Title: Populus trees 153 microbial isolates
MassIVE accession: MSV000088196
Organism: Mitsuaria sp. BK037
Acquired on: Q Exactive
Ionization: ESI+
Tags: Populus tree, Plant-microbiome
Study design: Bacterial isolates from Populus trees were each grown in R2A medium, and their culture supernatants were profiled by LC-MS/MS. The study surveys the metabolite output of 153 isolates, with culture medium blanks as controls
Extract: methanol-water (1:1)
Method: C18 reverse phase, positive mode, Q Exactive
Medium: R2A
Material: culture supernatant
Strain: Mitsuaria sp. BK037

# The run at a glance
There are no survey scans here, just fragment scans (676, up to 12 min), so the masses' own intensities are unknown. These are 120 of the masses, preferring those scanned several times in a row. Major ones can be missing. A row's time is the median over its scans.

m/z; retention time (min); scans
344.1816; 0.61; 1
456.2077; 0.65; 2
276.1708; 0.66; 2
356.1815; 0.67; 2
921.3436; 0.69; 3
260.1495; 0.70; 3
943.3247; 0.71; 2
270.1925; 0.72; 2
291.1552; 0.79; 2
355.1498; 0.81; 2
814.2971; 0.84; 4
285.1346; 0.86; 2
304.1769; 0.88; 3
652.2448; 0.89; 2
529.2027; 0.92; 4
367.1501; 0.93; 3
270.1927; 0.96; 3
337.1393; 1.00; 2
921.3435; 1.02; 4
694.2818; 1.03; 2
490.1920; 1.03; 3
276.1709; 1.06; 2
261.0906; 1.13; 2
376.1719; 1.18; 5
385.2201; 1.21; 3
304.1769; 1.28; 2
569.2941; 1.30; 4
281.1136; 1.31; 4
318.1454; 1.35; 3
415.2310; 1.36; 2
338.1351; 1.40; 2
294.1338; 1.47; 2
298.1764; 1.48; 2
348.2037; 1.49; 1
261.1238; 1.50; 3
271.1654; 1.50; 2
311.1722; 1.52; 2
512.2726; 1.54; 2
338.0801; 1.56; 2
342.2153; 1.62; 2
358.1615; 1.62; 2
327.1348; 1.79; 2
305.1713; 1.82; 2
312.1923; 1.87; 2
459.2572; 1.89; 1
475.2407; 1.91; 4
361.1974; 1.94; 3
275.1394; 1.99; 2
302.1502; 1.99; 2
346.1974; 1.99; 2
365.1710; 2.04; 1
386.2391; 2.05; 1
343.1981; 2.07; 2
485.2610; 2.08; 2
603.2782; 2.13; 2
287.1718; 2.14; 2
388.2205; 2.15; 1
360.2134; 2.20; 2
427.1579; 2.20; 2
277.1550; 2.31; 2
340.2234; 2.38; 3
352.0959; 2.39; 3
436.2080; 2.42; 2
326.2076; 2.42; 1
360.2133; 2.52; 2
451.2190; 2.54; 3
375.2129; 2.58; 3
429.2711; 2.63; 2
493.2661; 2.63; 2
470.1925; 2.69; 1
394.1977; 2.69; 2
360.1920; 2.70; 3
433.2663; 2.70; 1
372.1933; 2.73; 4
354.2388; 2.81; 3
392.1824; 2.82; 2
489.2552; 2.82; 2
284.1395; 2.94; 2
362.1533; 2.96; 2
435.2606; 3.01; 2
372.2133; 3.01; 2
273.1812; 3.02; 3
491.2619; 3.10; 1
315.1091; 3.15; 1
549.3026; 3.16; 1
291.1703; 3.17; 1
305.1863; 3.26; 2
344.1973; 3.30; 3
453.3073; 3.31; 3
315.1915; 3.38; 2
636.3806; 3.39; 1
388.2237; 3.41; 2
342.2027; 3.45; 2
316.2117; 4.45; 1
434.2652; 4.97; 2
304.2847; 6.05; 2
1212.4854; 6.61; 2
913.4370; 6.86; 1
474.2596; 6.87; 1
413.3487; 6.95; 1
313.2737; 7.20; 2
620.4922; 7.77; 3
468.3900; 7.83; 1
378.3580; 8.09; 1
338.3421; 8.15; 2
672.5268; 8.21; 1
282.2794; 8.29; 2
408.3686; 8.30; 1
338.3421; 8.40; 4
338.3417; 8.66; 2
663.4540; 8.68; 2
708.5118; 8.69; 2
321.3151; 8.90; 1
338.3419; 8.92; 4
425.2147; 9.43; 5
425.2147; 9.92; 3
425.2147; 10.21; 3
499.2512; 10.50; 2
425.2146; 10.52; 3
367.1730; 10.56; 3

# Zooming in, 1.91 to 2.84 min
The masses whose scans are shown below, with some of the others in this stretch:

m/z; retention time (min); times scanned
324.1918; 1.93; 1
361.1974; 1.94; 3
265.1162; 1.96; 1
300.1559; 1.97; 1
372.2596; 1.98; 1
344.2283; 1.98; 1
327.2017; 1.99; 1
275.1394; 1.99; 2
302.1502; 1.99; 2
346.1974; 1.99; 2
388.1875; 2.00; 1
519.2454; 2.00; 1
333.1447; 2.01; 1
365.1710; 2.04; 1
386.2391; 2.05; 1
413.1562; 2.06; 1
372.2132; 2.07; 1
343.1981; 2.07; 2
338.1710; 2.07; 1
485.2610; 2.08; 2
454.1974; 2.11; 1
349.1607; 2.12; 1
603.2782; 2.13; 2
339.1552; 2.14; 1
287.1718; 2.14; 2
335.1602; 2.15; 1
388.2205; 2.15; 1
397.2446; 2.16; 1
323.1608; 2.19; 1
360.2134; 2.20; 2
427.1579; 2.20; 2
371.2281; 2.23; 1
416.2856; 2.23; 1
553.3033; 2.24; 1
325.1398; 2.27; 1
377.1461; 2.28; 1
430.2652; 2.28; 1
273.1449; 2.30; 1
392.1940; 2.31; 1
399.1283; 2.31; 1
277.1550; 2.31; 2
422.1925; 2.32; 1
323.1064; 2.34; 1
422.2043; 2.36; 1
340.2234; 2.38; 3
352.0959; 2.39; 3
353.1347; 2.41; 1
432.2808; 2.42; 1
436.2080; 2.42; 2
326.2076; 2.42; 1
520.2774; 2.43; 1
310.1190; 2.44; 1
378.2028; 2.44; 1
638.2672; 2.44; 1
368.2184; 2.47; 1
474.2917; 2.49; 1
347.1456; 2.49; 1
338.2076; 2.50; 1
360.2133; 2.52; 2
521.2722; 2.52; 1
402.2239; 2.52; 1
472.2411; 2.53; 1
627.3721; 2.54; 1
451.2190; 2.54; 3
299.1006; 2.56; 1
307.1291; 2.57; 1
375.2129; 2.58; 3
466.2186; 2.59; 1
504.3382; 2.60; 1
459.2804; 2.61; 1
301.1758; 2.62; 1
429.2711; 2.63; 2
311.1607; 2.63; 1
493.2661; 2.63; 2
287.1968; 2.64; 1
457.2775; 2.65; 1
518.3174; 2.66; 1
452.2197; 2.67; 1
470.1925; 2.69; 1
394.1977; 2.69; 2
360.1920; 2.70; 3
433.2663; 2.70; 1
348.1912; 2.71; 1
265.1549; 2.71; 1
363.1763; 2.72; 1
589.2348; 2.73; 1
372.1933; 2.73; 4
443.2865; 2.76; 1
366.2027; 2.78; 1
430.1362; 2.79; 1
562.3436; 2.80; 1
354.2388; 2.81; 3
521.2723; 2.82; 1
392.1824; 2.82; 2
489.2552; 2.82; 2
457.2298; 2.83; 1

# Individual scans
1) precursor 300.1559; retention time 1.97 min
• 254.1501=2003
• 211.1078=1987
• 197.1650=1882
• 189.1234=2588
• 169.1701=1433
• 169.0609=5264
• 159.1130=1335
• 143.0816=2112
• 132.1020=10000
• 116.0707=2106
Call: Ion C13H22N3O5+, likely [M+H]+ of C13H21N3O5; structure open.
Peak assignments: 116.0707 C5H10NO2+; 132.1020 C6H14NO2+; 143.0816 C6H11N2O2+; 159.1130 C7H15N2O2+; 169.0609 C7H9N2O3+; 169.1701 C10H21N2+; 189.1234 C8H17N2O3+; 197.1650 C11H21N2O+; 211.1078 C10H15N2O3+; 254.1501 C12H20N3O3+

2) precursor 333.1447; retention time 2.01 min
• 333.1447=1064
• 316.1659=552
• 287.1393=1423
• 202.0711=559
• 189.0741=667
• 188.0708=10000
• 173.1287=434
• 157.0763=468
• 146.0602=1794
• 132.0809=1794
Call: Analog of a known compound (O=C(O)CCCC(NC(Cc1c[nH]c2ccccc12)C(=O)O)C(=O)O); mass difference -15.9949, -O. Ion C17H21N2O5+, neutral C17H20N2O5. Probably one oxygen fewer (a deoxy form); the site is not known. The scaffold is a hypothesis.
Peak assignments: 132.0809 C9H10N+; 146.0602 C9H8NO+; 188.0708 C11H10NO2+; 202.0711 C8H12NO5+; 287.1393 C16H19N2O3+; 333.1447 C17H21N2O5+ (precursor)

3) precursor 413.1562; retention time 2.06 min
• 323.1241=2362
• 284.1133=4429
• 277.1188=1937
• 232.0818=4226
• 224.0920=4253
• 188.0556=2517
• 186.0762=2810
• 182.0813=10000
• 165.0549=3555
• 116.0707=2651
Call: Mass differences fit C5H7NO3 to 284.1133. Small ions: 116.0707 C5H10NO2+. Candidate ion formulas, none certain: C18H25N2O9+, score 0.42. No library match.

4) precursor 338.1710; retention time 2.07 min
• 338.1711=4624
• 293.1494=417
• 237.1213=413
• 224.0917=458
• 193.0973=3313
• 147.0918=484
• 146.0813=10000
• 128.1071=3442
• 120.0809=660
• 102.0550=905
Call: Ion C16H24N3O5+, likely [M+H]+ of C16H23N3O5; structure open.
Peak assignments: 102.0550 C4H8NO2+; 120.0809 C8H10N+; 128.1071 C7H14NO+; 146.0813 C6H12NO3+; 147.0918 C9H11N2+; 193.0973 C10H13N2O2+; 224.0917 C11H14NO4+; 293.1494 C15H21N2O4+; 338.1711 C16H24N3O5+ (precursor)

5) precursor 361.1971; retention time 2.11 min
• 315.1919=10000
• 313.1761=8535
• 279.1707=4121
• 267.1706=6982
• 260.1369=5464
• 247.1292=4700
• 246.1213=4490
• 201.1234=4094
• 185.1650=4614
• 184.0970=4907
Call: Ion C16H29N2O7+, likely [M+H]+ of C16H28N2O7; structure open.
Peak assignments: 184.0970 C9H14NO3+; 185.1650 C10H21N2O+; 201.1234 C9H17N2O3+; 247.1292 C10H19N2O5+; 267.1706 C14H23N2O3+; 279.1707 C15H23N2O3+; 313.1761 C15H25N2O5+; 315.1919 C15H27N2O5+

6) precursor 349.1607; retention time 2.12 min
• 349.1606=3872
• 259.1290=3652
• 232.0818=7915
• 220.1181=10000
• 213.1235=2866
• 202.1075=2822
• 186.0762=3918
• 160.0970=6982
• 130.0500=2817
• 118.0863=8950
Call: Ion C14H25N2O8+, likely [M+H]+ of C14H24N2O8; structure open.
Peak assignments: 118.0863 C5H12NO2+; 130.0500 C5H8NO3+; 160.0970 C7H14NO3+; 186.0762 C8H12NO4+; 202.1075 C9H16NO4+; 213.1235 C10H17N2O3+; 220.1181 C9H18NO5+; 232.0818 C9H14NO6+; 259.1290 C11H19N2O5+; 349.1606 C14H25N2O8+ (precursor)

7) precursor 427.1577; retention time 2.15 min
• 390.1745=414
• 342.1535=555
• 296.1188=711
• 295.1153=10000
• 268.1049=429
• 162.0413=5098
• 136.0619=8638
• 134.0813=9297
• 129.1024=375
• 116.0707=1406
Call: Ion C16H23N6O8+, likely [M+H]+ of C16H22N6O8; structure open.
Peak assignments: 116.0707 C5H10NO2+; 134.0813 C5H12NO3+; 136.0619 C5H6N5+; 162.0413 C6H4N5O+; 268.1049 C10H14N5O4+; 295.1153 C11H15N6O4+
Possible structures for C16H22N6O8 [M+H]+ (probability): COC(=O)C(NC(=O)Nc1ncnc2c1ncn2C1OC(CO)C(O)C1O)C(C)O (in silico) (10%); CCC(O)C(NC(=O)Nc1ncnc2c1ncn2C1OC(CO)C(O)C1O)C(=O)O (8%); something else (82%)

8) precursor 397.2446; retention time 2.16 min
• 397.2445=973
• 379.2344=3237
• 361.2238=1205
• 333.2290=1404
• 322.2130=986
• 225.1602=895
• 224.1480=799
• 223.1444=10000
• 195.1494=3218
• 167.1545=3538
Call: Ion C19H33N4O5+, likely [M+H]+ of C19H32N4O5; structure open. Class: Carboxylic acids and derivatives.
Peak assignments: 167.1545 C10H19N2+; 195.1494 C11H19N2O+; 223.1444 C12H19N2O2+; 225.1602 C12H21N2O2+; 322.2130 C17H28N3O3+; 333.2290 C18H29N4O2+; 361.2238 C19H29N4O3+; 379.2344 C19H31N4O4+; 397.2445 C19H33N4O5+ (precursor)

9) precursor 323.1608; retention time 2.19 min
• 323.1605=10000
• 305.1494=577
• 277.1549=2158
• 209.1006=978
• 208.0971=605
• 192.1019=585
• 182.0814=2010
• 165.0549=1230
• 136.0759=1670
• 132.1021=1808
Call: Ion C16H23N2O5+, likely [M+H]+ of C16H22N2O5; structure open. Class: Carboxylic acids and derivatives.
Peak assignments: 132.1021 C6H14NO2+; 136.0759 C8H10NO+; 165.0549 C9H9O3+; 182.0814 C9H12NO3+; 192.1019 C11H14NO2+; 208.0971 C11H14NO3+; 277.1549 C15H21N2O3+; 305.1494 C16H21N2O4+; 323.1605 C16H23N2O5+ (precursor)

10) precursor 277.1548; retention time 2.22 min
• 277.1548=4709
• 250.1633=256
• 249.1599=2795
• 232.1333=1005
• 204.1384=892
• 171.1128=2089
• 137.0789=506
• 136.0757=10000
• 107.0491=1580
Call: C15H20N2O3, [M+H]+: Cyclo(Tyr-Leu) or an isomer (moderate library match). CC(C)CC1NC(=O)C(Cc2ccc(O)cc2)NC1=O.
Peak assignments: 107.0491 C7H7O+; 136.0757 C8H10NO+; 171.1128 C8H15N2O2+; 232.1333 C14H18NO2+; 249.1599 C14H21N2O2+; 277.1548 C15H21N2O3+ (precursor)

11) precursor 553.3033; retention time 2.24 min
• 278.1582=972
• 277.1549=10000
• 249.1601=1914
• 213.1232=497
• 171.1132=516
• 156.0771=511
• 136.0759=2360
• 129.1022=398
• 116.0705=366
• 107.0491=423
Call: Comes out with scan 10, and the two masses fit one molecule, C15H20N2O3, as [M+H]+ there and [2M+H]+ here. That would make the ion C30H41N4O6+.
Peak assignments: 107.0491 C7H7O+; 136.0759 C8H10NO+; 156.0771 C6H10N3O2+; 171.1132 C8H15N2O2+; 213.1232 C10H17N2O3+; 249.1601 C14H21N2O2+; 277.1549 C15H21N2O3+

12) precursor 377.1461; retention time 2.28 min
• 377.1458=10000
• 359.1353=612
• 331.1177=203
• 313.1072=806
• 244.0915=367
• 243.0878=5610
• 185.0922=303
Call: Likely Riboflavin, Cc1cc2nc3c(=O)[nH]c(=O)nc-3n(CC(O)C(O)C(O)CO)c2cc1C (C17H20N4O6, [M+H]+).
Peak assignments: 185.0922 C8H13N2O3+; 243.0878 C12H11N4O2+ (*n1c2nc(=O)[nH]c(=O)c-2nc2cc(C)c(C)cc21); 313.1072 C16H15N3O4+•; 359.1353 C17H19N4O5+; 377.1458 C17H21N4O6+ (precursor)
Possible structures for C17H20N4O6 [M+H]+ (probability): Riboflavin, Cc1cc2nc3c(=O)[nH]c(=O)nc-3n(CC(O)C(O)C(O)CO)c2cc1C (89%); something else (11%)

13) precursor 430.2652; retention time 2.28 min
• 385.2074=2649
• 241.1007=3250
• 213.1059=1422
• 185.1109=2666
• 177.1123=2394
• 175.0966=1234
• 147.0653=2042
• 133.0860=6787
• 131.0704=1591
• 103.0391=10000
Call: Ion C18H40NO10+, likely [M+NH4]+ of C18H36O10; structure open.
Peak assignments: 103.0391 C4H7O3+; 131.0704 C6H11O3+; 133.0860 C6H13O3+; 147.0653 C6H11O4+; 175.0966 C8H15O4+; 177.1123 C8H17O4+; 385.2074 C16H33O10+

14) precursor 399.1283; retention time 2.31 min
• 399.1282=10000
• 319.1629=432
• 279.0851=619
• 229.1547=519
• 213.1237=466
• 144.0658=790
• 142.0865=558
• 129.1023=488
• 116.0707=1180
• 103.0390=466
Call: Appears at about the same time as scan 12, and together they fit one molecule, C17H20N4O6, as [M+H]+ there and [M+Na]+ here. [M+Na]+ of C17H20N4O6; probably Riboflavin, Cc1cc2nc3c(=O)[nH]c(=O)nc-3n(CC(O)C(O)C(O)CO)c2cc1C or a near isomer. Another ion of the same compound would help confirm this.
Peak assignments: 103.0390 C4H7O3+; 116.0707 C5H10NO2+; 129.1023 C6H13N2O+; 142.0865 C7H12NO2+; 144.0658 C6H10NO3+; 213.1237 C10H17N2O3+; 399.1282 C17H20N4NaO6+ (precursor)

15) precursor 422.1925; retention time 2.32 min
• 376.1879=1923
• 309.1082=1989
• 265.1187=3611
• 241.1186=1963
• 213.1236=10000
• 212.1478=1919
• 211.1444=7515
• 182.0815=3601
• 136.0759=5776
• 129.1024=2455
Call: Ion C20H28N3O7+, likely [M+H]+ of C20H27N3O7; structure open.
Peak assignments: 129.1024 C6H13N2O+; 136.0759 C8H10NO+; 182.0815 C9H12NO3+; 211.1444 C11H19N2O2+; 213.1236 C10H17N2O3+; 241.1186 C11H17N2O4+; 265.1187 C13H17N2O4+; 309.1082 C14H17N2O6+; 376.1879 C19H26N3O5+

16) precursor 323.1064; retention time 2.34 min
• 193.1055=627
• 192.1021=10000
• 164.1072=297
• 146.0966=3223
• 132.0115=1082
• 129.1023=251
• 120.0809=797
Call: Best formula C15H18N2O4S as [M+H]+; not identified further.
Peak assignments: 120.0809 C8H10N+; 132.0115 C4H6NO2S+; 146.0966 C10H12N+; 192.1021 C11H14NO2+

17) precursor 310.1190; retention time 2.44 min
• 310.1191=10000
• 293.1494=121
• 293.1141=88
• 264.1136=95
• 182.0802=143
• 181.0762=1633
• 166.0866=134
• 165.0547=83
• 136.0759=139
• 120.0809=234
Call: Ion formula probably C17H16N3O3+.
Peak assignments: 120.0809 C8H10N+; 136.0759 C8H10NO+; 165.0547 C9H9O3+; 166.0866 C9H12NO2+; 181.0762 C12H9N2+; 264.1136 C16H14N3O+; 310.1191 C17H16N3O3+ (precursor)

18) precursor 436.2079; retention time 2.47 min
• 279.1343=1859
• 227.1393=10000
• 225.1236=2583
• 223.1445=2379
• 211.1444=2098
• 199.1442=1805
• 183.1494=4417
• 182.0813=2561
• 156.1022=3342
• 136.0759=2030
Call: Ion C21H30N3O7+, likely [M+H]+ of C21H29N3O7; structure open.
Peak assignments: 136.0759 C8H10NO+; 156.1022 C8H14NO2+; 182.0813 C9H12NO3+; 183.1494 C10H19N2O+; 199.1442 C10H19N2O2+; 211.1444 C11H19N2O2+; 223.1445 C12H19N2O2+; 225.1236 C11H17N2O3+; 227.1393 C11H19N2O3+; 279.1343 C14H19N2O4+

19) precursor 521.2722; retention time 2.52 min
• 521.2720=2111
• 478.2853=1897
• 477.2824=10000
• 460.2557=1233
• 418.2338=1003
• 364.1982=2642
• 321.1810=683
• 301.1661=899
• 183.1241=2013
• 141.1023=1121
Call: Ion formula probably C24H37N6O7+.
Peak assignments: 141.1023 C7H13N2O+; 183.1241 C8H15N4O+; 321.1810 C17H25N2O4+; 364.1982 C17H26N5O4+; 418.2338 C22H32N3O5+; 460.2557 C23H34N5O5+; 477.2824 C23H37N6O5+; 521.2720 C24H37N6O7+ (precursor)

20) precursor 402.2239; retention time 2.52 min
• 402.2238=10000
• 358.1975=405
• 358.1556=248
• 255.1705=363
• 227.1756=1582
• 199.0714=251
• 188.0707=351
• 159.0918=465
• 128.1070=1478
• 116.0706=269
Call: Ion C18H32N3O7+, likely [M+H]+ of C18H31N3O7; structure open.
Peak assignments: 116.0706 C5H10NO2+; 128.1070 C7H14NO+; 159.0918 C10H11N2+; 188.0707 C11H10NO2+; 199.0714 C8H11N2O4+; 227.1756 C12H23N2O2+; 255.1705 C13H23N2O3+; 358.1975 C16H28N3O6+; 402.2238 C18H32N3O7+ (precursor)

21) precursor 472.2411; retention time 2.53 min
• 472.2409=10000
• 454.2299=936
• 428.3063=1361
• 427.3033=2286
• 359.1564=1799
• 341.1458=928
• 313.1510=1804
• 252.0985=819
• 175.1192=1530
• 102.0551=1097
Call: Ion formula probably C20H34N5O8+. A better scan would help confirm this.
Peak assignments: 102.0551 C4H8NO2+; 175.1192 C6H15N4O2+; 252.0985 C11H14N3O4+; 313.1510 C13H21N4O5+; 341.1458 C14H21N4O6+; 359.1564 C14H23N4O7+; 454.2299 C20H32N5O7+; 472.2409 C20H34N5O8+ (precursor)

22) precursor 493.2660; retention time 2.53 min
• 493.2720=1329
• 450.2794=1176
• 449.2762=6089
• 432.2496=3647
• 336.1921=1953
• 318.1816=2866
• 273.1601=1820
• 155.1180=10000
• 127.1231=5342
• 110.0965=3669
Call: Mass differences fit CO2 to 449.2762. Small ions: 155.1180 C8H15N2O+, 127.1231 C7H15N2+, 110.0965 C7H12N+. Candidate ion formulas, none certain: C24H37N4O7+, score 0.28. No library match.

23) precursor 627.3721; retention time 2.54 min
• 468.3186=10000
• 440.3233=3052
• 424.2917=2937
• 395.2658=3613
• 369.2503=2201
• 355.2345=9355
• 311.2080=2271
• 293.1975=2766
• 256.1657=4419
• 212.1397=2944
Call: Mass differences fit C8H13NO5 to 424.2917. No confident formula. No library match.

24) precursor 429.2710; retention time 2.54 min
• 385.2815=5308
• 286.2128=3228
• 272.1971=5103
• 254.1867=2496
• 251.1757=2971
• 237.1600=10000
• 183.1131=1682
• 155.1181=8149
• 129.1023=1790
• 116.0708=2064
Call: Ion formula probably C20H37N4O6+.
Peak assignments: 116.0708 C5H10NO2+; 129.1023 C6H13N2O+; 155.1181 C8H15N2O+; 183.1131 C9H15N2O2+; 237.1600 C13H21N2O2+; 251.1757 C14H23N2O2+; 254.1867 C13H24N3O2+; 272.1971 C13H26N3O3+; 286.2128 C14H28N3O3+; 385.2815 C19H37N4O4+

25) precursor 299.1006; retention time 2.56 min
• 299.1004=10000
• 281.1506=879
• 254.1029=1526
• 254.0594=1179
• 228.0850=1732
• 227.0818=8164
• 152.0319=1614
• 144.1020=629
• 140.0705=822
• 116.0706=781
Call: Ion formula probably C14H16N2NaO4+. A better scan would help confirm this.
Peak assignments: 116.0706 C5H10NO2+; 140.0705 C7H10NO2+; 152.0319 C5H7NNaO3+; 227.0818 C13H11N2O2+; 254.1029 C13H15N2NaO2+•; 299.1004 C14H16N2NaO4+ (precursor)

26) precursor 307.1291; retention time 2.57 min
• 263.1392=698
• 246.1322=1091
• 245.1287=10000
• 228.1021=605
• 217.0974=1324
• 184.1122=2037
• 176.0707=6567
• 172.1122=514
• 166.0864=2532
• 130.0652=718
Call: Ion C15H19N2O5+, likely [M+H]+ of C15H18N2O5; structure open.
Peak assignments: 130.0652 C9H8N+; 166.0864 C9H12NO2+; 172.1122 C12H14N+; 176.0707 C10H10NO2+; 184.1122 C13H14N+; 217.0974 C12H13N2O2+; 228.1021 C14H14NO2+; 245.1287 C14H17N2O2+; 263.1392 C14H19N2O3+
Possible structures for C15H18N2O5 [M+H]+ (probability): O=C(O)C(Cc1ccccc1)NC(=O)C1CCCN1C(=O)O (27%); Carbobenzoxyglycyl-proline, O=C(NCC(=O)N1CCCC1C(=O)O)OCc1ccccc1 (6%); something else (67%)

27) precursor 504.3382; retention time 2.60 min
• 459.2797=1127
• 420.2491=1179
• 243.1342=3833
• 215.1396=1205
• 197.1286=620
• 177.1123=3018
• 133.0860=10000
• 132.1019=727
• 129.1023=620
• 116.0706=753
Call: Ion C22H50NO11+, likely [M+NH4]+ of C22H46O11; structure open.
Peak assignments: 133.0860 C6H13O3+; 177.1123 C8H17O4+; 459.2797 C20H43O11+
Possible structures for C22H46O11 [M+NH4]+ (probability): CCOCCOCCOCCOCCOCCOCCOCCOCCOCCOCCO (22%); something else (78%)

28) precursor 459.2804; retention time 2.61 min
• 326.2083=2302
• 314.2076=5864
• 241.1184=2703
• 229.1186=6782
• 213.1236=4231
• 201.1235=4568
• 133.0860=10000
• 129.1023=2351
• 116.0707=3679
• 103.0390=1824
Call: Small ions: 133.0860 C6H13O3+, 129.1023 C6H13N2O+, 116.0707 C5H10NO2+, 103.0390 C4H7O3+. Possible markers: 133.0860 (polyethylene glycol unit). No confident formula. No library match.

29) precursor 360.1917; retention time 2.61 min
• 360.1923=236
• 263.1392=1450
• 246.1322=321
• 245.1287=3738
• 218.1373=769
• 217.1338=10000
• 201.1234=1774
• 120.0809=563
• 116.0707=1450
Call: [M+H]+ of C19H25N3O4; probably Pro-Phe-Pro, O=C(NC(Cc1ccccc1)C(=O)N1CCCC1C(=O)O)C1CCCN1 or a near isomer. Class: Polypeptides.
Peak assignments: 116.0707 C5H10NO2+; 120.0809 C8H10N+; 201.1234 C9H17N2O3+; 217.1338 C13H17N2O+; 245.1287 C14H17N2O2+; 263.1392 C14H19N2O3+; 360.1923 C19H26N3O4+ (precursor)

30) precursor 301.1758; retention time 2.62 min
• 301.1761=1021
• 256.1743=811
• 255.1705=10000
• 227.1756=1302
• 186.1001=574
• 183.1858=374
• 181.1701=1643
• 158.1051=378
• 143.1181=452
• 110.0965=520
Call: Ion C14H25N2O5+, likely [M+H]+ of C14H24N2O5; structure open.
Peak assignments: 110.0965 C7H12N+; 143.1181 C7H15N2O+; 181.1701 C11H21N2+; 227.1756 C12H23N2O2+; 255.1705 C13H23N2O3+; 301.1761 C14H25N2O5+ (precursor)

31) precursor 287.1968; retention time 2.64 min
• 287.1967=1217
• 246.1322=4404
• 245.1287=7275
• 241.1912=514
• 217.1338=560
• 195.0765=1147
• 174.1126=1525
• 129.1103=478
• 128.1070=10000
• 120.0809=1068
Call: Ion C14H27N2O4+, likely [M+H]+ of C14H26N2O4; structure open.

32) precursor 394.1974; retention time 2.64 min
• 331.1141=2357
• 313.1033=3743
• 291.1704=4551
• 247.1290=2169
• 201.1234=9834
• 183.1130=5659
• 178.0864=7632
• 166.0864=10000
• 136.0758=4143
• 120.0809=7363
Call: [M+H]+ of C19H27N3O6; probably Glu-Val-Phe, CC(C)C(NC(=O)C(N)CCC(=O)O)C(=O)NC(Cc1ccccc1)C(=O)O or a near isomer.
Peak assignments: 120.0809 C8H10N+; 136.0758 C8H10NO+; 166.0864 C9H12NO2+; 178.0864 C10H12NO2+; 183.1130 C9H15N2O2+; 201.1234 C9H17N2O3+; 247.1290 C10H19N2O5+; 291.1704 C16H23N2O3+

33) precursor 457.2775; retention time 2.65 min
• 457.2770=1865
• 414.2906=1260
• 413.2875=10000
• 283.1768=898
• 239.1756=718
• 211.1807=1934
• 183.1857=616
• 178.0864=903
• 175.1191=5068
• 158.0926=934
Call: Mass differences fit CO2 to 413.2875. Small ions: 158.0926 C6H12N3O2+. Candidate ion formulas, none certain: C20H37N6O6+, score 0.27. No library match.

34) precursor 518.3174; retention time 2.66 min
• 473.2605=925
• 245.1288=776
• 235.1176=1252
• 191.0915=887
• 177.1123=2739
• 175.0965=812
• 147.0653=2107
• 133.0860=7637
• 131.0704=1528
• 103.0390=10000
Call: Ion C22H48NO12+, likely [M+NH4]+ of C22H44O12; structure open.
Peak assignments: 103.0390 C4H7O3+; 131.0704 C6H11O3+; 133.0860 C6H13O3+; 147.0653 C6H11O4+; 175.0965 C8H15O4+; 177.1123 C8H17O4+; 191.0915 C8H15O5+; 235.1176 C10H19O6+; 473.2605 C20H41O12+
Possible structures for C22H44O12 [M+NH4]+ (probability): CCOC(=O)COCCOCCOCCOCCOCCOCCOCCOCCOCCO (in silico) (12%); something else (88%)

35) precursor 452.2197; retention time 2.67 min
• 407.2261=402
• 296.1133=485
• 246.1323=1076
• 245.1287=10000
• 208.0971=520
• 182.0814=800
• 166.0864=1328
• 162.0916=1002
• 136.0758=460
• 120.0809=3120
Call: Ion formula probably C25H30N3O5+.
Peak assignments: 120.0809 C8H10N+; 136.0758 C8H10NO+; 162.0916 C10H12NO+; 166.0864 C9H12NO2+; 182.0814 C9H12NO3+; 208.0971 C11H14NO3+; 245.1287 C14H17N2O2+

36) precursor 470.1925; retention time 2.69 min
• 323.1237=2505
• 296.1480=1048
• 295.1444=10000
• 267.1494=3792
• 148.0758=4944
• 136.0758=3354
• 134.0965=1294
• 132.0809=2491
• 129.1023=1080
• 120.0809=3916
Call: Ion C24H28N3O7+, likely [M+H]+ of C24H27N3O7; structure open.
Peak assignments: 120.0809 C8H10N+; 129.1023 C6H13N2O+; 132.0809 C9H10N+; 134.0965 C9H12N+; 136.0758 C8H10NO+; 148.0758 C9H10NO+; 267.1494 C17H19N2O+; 295.1444 C18H19N2O2+; 323.1237 C15H19N2O6+

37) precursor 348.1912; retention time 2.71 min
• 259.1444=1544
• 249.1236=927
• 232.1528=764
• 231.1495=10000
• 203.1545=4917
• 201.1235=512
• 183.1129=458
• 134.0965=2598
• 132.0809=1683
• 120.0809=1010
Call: Small ions: 134.0965 C9H12N+, 132.0809 C9H10N+, 120.0809 C8H10N+. Candidate ion formulas, none certain: C18H26N3O4+, score 0.15. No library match.

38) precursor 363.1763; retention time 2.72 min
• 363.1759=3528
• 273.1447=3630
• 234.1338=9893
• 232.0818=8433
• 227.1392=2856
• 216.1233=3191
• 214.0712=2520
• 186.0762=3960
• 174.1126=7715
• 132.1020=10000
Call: Ion C15H27N2O8+, likely [M+H]+ of C15H26N2O8; structure open.
Peak assignments: 132.1020 C6H14NO2+; 174.1126 C8H16NO3+; 186.0762 C8H12NO4+; 214.0712 C9H12NO5+; 216.1233 C10H18NO4+; 227.1392 C11H19N2O3+; 232.0818 C9H14NO6+; 234.1338 C10H20NO5+; 273.1447 C12H21N2O5+; 363.1759 C15H27N2O8+ (precursor)

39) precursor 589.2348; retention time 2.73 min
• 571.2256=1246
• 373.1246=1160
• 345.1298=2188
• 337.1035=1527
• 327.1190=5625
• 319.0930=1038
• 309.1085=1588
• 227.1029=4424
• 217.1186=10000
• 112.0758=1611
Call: Ion formula probably C24H37N4O13+.
Peak assignments: 112.0758 C6H10NO+; 217.1186 C9H17N2O4+; 227.1029 C10H15N2O4+; 309.1085 C14H17N2O6+; 319.0930 C15H15N2O6+; 327.1190 C14H19N2O7+; 337.1035 C15H17N2O7+; 345.1298 C14H21N2O8+; 373.1246 C15H21N2O9+; 571.2256 C24H35N4O12+

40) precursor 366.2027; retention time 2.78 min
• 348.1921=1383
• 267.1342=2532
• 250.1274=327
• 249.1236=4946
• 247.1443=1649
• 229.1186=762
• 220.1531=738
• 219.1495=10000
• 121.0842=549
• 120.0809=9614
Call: Ion C18H28N3O5+, likely [M+H]+ of C18H27N3O5; structure open.
Peak assignments: 120.0809 C8H10N+; 219.1495 C13H19N2O+; 229.1186 C10H17N2O4+; 247.1443 C14H19N2O2+; 249.1236 C13H17N2O3+; 267.1342 C13H19N2O4+; 348.1921 C18H26N3O4+

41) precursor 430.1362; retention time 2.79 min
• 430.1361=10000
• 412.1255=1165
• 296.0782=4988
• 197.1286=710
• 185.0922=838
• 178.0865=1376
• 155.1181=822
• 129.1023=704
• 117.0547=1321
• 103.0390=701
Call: Ion C19H20N5O7+, likely [M+H]+ of C19H19N5O7; structure open.
Peak assignments: 103.0390 C4H7O3+; 117.0547 C5H9O3+; 129.1023 C6H13N2O+; 178.0865 C10H12NO2+; 185.0922 C8H13N2O3+; 296.0782 C14H10N5O3+; 412.1255 C19H18N5O6+; 430.1361 C19H20N5O7+ (precursor)
Possible structures for C19H19N5O7 [M+H]+ (probability): O=c1[nH]c(=O)c2nc(-c3c[nH]c4ccccc34)c(=O)n(CC(O)C(O)C(O)CO)c2[nH]1 (55%); something else (45%)

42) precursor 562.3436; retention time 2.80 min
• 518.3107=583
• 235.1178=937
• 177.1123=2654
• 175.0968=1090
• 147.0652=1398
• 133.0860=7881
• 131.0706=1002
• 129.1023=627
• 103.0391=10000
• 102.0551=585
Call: Ion C24H52NO13+, likely [M+NH4]+ of C24H48O13; structure open.
Peak assignments: 103.0391 C4H7O3+; 131.0706 C6H11O3+; 133.0860 C6H13O3+; 147.0652 C6H11O4+; 175.0968 C8H15O4+; 177.1123 C8H17O4+; 235.1178 C10H19O6+

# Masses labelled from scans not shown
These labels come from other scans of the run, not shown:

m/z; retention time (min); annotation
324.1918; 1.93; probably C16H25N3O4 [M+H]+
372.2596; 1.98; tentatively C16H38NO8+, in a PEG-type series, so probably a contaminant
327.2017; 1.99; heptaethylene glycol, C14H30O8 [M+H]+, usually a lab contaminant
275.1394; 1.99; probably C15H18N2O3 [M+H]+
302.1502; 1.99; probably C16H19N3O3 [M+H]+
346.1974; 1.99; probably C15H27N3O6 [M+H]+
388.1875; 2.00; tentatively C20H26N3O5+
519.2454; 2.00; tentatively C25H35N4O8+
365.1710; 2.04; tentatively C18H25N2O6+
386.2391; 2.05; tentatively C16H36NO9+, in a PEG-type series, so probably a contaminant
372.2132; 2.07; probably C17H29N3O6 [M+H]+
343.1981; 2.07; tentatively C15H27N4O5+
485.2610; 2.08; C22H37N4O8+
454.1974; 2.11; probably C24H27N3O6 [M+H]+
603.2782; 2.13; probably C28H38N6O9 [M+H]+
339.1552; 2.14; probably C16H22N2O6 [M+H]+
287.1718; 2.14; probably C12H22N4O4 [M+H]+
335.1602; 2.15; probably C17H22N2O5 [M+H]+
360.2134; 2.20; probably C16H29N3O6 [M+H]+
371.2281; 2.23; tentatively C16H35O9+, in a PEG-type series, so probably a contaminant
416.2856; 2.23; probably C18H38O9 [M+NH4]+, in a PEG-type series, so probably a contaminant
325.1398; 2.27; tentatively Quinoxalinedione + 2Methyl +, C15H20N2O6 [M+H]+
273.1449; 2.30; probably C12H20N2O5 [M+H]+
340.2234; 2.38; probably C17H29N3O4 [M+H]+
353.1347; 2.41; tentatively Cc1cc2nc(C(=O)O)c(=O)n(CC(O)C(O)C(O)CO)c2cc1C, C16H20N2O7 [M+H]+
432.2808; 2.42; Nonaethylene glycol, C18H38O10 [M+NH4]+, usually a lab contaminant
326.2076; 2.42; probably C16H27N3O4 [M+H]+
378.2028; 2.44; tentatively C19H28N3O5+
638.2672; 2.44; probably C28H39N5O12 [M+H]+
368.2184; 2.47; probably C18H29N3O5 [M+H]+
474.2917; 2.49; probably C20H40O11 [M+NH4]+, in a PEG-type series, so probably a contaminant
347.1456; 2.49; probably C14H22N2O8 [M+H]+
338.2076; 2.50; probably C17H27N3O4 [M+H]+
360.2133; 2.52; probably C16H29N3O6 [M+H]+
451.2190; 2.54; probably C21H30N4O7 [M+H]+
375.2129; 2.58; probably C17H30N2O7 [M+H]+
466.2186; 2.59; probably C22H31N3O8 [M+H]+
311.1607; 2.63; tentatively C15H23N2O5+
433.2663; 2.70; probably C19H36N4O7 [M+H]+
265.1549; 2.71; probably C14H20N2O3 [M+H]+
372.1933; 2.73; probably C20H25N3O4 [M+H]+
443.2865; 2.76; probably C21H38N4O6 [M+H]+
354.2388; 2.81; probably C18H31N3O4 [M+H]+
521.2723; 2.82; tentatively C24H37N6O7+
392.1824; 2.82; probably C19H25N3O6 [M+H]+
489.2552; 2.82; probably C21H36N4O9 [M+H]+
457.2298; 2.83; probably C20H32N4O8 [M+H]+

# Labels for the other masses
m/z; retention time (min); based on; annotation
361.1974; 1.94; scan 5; probably C16H28N2O7 [M+H]+
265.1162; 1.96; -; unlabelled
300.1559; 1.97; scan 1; probably C13H21N3O5 [M+H]+
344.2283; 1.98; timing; probably [M+NH4]+ of the molecule that gives 327.2017 (heptaethylene glycol), usually a lab contaminant
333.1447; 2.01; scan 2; C17H21N2O5+
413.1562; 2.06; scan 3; unlabelled
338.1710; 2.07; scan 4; probably C16H23N3O5 [M+H]+
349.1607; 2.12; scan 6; probably C14H24N2O8 [M+H]+
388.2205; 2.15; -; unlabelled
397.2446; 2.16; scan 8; probably C19H32N4O5 [M+H]+
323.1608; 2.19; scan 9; probably C16H22N2O5 [M+H]+
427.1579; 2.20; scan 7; probably C16H22N6O8 [M+H]+
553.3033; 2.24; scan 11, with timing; probably [2M+H]+ of the molecule that gives 277.1550 (tentatively Cyclo(Tyr-Leu) or an isomer)
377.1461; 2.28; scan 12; likely Riboflavin, C17H20N4O6 [M+H]+
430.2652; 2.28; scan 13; probably C18H36O10 [M+NH4]+, in a PEG-type series, so probably a contaminant
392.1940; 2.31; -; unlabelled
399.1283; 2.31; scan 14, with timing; probably [M+Na]+ of the molecule that gives 377.1461 (likely Riboflavin)
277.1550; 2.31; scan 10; tentatively Cyclo(Tyr-Leu) or an isomer, C15H20N2O3 [M+H]+
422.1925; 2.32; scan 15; probably C20H27N3O7 [M+H]+
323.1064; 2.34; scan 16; probably C15H18N2O4S [M+H]+
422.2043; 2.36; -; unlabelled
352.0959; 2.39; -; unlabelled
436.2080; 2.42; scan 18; probably C21H29N3O7 [M+H]+
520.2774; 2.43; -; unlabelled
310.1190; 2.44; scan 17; tentatively C17H16N3O3+
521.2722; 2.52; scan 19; tentatively C24H37N6O7+
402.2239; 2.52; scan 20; probably C18H31N3O7 [M+H]+
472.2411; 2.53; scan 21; tentatively C20H34N5O8+
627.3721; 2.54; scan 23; unlabelled
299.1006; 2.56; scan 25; tentatively C14H16N2NaO4+
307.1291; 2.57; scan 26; probably C15H18N2O5 [M+H]+
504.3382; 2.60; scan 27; probably C22H46O11 [M+NH4]+, in a PEG-type series, so probably a contaminant
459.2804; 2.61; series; probably a PEG-type polymer or detergent, in a series 44.026 Da apart in neutral mass
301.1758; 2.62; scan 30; probably C14H24N2O5 [M+H]+
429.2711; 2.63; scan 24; tentatively C20H37N4O6+
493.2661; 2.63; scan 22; unlabelled
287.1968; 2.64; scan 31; probably C14H26N2O4 [M+H]+
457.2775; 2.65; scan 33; unlabelled
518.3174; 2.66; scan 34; probably C22H44O12 [M+NH4]+, in a PEG-type series, so probably a contaminant
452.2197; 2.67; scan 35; tentatively C25H30N3O5+
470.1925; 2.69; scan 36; probably C24H27N3O7 [M+H]+
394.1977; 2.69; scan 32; likely Glu-Val-Phe or an isomer, C19H27N3O6 [M+H]+
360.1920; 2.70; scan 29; likely Pro-Phe-Pro or an isomer, C19H25N3O4 [M+H]+
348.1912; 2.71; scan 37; unlabelled
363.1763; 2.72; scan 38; probably C15H26N2O8 [M+H]+
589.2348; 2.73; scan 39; tentatively C24H37N4O13+
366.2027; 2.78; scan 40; probably C18H27N3O5 [M+H]+
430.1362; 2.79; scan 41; probably C19H19N5O7 [M+H]+
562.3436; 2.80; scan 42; probably C24H48O13 [M+NH4]+, in a PEG-type series, so probably a contaminant

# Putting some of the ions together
- At 1.99 min, 2 masses probably come from one molecule, heptaethylene glycol (C14H30O8), usually a lab contaminant: 327.2017 [M+H]+ and 344.2283 [M+NH4]+.
- At 2.28 min, 2 masses probably come from one molecule, likely Riboflavin (C17H20N4O6): 377.1461 [M+H]+ and 399.1283 [M+Na]+.
- At 2.31 min, 2 masses probably come from one molecule, tentatively Cyclo(Tyr-Leu) or an isomer (C15H20N2O3): 277.1550 [M+H]+ and 553.3033 [2M+H]+.